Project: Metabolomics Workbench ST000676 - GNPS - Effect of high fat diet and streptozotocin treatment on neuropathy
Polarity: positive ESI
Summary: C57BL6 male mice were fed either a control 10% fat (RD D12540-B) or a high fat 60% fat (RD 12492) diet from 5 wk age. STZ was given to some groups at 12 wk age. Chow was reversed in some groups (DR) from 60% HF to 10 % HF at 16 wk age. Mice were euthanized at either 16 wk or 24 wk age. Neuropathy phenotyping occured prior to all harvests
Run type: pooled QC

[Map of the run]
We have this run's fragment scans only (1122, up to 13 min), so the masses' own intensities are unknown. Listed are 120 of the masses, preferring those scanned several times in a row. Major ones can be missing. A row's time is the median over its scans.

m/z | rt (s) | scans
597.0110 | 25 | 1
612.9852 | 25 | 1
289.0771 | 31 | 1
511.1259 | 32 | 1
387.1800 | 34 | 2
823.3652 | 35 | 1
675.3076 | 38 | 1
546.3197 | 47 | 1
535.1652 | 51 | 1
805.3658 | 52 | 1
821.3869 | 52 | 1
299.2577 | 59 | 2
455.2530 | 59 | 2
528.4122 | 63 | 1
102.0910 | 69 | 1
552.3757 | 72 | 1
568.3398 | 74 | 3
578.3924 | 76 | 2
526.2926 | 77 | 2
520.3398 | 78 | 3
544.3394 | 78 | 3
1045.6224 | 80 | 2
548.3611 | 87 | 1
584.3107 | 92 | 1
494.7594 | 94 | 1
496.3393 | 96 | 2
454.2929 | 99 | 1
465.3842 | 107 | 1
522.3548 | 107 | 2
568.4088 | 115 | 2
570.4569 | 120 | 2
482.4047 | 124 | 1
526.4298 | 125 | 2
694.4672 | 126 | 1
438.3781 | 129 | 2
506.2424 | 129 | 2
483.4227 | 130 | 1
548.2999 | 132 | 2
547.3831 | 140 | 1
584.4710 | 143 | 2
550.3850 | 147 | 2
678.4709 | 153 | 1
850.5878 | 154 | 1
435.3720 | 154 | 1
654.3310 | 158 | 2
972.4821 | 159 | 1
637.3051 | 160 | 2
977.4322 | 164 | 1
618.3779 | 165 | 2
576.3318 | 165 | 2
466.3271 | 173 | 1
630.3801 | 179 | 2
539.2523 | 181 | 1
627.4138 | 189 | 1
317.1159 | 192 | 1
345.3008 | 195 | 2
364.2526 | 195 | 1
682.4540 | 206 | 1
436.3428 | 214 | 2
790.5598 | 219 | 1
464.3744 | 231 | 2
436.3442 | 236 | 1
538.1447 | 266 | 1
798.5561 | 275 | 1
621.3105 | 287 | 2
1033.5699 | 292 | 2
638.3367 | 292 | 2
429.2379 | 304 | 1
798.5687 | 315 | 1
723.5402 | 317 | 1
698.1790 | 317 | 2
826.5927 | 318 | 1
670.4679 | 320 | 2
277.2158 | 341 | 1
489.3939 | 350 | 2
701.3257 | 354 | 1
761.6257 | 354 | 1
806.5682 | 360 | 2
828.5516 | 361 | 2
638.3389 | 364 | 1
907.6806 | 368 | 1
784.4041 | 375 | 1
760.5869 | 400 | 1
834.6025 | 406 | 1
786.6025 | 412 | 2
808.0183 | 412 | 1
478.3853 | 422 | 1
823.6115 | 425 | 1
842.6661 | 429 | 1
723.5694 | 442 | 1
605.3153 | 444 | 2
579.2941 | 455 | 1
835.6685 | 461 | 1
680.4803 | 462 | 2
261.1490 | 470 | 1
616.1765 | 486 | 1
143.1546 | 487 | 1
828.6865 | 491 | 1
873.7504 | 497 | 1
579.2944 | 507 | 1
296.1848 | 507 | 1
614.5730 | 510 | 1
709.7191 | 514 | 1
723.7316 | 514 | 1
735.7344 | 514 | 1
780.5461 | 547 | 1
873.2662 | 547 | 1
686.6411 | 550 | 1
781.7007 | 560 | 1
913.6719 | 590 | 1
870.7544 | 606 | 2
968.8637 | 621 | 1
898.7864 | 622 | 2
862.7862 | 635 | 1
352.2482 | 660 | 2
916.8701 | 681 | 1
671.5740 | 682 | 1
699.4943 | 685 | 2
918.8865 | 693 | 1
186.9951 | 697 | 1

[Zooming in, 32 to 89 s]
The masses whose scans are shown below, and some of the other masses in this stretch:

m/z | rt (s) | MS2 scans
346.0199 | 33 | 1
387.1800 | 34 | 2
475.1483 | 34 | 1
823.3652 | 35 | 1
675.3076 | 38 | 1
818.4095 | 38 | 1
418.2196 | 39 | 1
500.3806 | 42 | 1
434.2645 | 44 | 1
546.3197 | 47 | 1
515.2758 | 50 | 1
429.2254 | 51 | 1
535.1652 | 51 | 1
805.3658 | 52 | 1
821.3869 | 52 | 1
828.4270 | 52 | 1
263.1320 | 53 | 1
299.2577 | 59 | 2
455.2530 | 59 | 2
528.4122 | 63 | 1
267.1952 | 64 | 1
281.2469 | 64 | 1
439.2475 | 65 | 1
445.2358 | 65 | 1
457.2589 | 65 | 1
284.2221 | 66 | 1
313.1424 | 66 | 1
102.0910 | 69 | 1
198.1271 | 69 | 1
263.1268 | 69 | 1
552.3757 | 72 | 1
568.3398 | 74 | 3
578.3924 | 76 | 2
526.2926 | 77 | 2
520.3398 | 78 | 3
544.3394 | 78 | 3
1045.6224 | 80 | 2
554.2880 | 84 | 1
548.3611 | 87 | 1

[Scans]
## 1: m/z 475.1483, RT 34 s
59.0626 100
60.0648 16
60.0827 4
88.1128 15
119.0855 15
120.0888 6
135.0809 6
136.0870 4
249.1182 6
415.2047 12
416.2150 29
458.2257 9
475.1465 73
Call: Low-mass fragments fit 135.0809 C9H11O+, 119.0855 C9H11+, 88.1128 C5H14N+. No confident formula. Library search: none.

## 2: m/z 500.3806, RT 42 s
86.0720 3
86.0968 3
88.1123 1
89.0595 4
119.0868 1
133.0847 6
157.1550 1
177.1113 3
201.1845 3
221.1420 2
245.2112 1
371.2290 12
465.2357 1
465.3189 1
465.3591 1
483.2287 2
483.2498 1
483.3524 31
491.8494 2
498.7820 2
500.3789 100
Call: Losses from the precursor: NH3 to 483.3524. Best ion formula, uncertain: C24H54NO9+. This spectrum alone may not be enough to confirm it. (p = 0.78)

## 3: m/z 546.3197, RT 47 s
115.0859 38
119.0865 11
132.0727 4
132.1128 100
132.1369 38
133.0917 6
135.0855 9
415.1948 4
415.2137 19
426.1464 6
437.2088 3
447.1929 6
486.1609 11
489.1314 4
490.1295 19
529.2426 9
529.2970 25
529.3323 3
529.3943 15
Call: Low-mass fragments fit 132.1128 C5H14N3O+, 119.0865 C9H11+, 115.0859 C5H11N2O+. Ranked ion formulas (unconfirmed): C24H42F2N7O5+, score 0.27. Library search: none.

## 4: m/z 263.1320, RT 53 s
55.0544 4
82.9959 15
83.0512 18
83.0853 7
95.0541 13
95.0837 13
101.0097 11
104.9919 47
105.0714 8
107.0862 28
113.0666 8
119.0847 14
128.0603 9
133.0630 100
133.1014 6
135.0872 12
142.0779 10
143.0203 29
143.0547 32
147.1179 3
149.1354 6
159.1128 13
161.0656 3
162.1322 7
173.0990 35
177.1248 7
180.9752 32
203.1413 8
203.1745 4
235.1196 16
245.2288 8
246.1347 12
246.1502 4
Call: Low-mass fragments fit 133.1014 C10H13+, 119.0847 C9H11+, 107.0862 C8H11+, 83.0853 C6H11+. No confident formula. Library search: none.

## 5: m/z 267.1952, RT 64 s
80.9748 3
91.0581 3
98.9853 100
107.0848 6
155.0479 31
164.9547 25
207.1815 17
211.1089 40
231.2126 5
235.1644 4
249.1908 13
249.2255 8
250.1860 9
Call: The ion is C16H27O3+. This ion alone may not settle the call. Much of the strong signal is not assigned to this ion.

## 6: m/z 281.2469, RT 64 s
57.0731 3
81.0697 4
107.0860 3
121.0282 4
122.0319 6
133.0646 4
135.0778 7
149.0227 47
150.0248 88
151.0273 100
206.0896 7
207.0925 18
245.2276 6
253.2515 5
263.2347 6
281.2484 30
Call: Best ion formula, uncertain: C18H33O2+. This ion alone may not settle the call. Much of the strong signal is not assigned to this ion.

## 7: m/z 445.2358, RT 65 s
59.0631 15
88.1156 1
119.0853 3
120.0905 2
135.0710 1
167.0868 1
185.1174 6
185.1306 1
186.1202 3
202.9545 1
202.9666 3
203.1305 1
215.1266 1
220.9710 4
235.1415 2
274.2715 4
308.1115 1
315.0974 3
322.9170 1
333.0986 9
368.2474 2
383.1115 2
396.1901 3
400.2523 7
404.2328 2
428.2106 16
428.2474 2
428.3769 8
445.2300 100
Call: Losses from the precursor: NH3 to 428.2106. Low-mass fragments fit 119.0853 C9H11+. No confident formula. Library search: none.

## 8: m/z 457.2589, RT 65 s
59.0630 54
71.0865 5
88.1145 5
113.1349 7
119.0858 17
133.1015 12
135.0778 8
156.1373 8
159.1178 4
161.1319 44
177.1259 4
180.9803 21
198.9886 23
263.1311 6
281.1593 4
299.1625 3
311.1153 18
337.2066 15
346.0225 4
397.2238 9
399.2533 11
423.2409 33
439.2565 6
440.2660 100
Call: Best ion formula, uncertain: C27H37O6+. This ion alone may not settle the call.

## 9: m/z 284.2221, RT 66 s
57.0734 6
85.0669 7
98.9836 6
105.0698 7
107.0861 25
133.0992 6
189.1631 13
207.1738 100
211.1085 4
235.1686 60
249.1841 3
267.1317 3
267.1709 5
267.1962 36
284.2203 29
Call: Assigned product ions: 267.1962 C16H27O3+, 235.1686 C15H23O2+, 207.1738 C14H23O+, 107.0861 C8H11+. The ion is C16H30NO3+. (p = 1.00) Class: Prenol lipids.

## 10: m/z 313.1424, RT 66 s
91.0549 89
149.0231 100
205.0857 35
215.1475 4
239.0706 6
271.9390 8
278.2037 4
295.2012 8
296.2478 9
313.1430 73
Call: Likely Benzyl butyl phthalate, CCCCOC(=O)c1ccccc1C(=O)OCc1ccccc1 or a close isomer (C19H20O4, [M+H]+). (p = 0.71) Class: Benzene and substituted derivatives.

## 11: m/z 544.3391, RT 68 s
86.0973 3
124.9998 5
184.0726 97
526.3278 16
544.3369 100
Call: Assigned ions: 526.3278 C28H49NO6P+, 184.0726 C5H15NO4P+, 124.9998 C2H6O4P+. C28H51NO7P+; most likely C28H50NO7P as [M+H]+. No structure assigned. (p = 0.99) Class: Glycerophospholipids.

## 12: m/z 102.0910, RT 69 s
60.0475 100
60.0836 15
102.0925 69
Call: Best ion formula, uncertain: C5H12NO+.

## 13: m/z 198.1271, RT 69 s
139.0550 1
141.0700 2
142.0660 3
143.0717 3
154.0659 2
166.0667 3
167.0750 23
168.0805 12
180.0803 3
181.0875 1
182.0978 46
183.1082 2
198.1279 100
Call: Best ion formula, uncertain: C14H16N+. This spectrum alone may not be enough to confirm it.

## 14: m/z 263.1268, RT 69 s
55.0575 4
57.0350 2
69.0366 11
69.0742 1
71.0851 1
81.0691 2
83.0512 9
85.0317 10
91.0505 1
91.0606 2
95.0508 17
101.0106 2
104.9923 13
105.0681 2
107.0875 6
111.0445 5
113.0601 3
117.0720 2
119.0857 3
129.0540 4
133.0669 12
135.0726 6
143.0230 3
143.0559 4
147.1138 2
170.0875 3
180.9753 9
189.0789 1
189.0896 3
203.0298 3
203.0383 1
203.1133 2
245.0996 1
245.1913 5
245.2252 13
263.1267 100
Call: The ion is C15H19O4+. A better scan would help confirm this.

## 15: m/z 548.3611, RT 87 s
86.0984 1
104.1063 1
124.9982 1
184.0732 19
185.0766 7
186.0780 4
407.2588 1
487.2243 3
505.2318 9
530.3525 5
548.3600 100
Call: Losses from the precursor: H2O to 530.3525. Best ion formula, uncertain: C28H53NO7P+. What was isolated is the M+2 isotope of that ion.

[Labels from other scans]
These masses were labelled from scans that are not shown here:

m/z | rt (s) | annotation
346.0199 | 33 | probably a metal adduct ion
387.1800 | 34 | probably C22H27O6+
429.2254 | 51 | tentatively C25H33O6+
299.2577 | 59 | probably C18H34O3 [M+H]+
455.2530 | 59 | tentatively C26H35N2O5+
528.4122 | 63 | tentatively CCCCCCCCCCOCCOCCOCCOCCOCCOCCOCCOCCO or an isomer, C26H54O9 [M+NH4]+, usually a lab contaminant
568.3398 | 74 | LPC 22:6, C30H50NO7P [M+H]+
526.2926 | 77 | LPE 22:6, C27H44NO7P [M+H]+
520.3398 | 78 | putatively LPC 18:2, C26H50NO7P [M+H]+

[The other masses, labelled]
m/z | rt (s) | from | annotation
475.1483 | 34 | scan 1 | unassigned
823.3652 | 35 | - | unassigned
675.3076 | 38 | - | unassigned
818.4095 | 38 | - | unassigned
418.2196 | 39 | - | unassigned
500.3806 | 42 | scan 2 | tentatively C24H54NO9+
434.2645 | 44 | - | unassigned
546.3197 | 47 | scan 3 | unassigned
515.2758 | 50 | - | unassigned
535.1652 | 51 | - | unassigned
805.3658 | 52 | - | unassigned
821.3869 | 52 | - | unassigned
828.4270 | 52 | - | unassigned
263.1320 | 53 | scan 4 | unassigned
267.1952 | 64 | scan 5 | probably C16H27O3+ (the spectrum may be mixed)
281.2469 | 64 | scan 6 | tentatively C18H33O2+ (the spectrum may be mixed)
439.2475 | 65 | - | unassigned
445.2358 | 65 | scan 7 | unassigned
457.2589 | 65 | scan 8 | tentatively C27H37O6+
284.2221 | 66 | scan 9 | C16H30NO3+
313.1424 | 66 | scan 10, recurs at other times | likely Benzyl butyl phthalate or an isomer, C19H20O4 [M+H]+, usually a lab contaminant (perhaps background, or a peak's tail)
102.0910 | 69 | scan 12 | tentatively C5H12NO+
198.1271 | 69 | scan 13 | tentatively C14H16N+
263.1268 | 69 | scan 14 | probably C15H19O4+
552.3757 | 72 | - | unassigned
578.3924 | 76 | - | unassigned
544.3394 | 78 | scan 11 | probably C28H50NO7P [M+H]+
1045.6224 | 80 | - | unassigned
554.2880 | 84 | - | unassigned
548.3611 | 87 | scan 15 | perhaps an isotope peak of C28H53NO7P+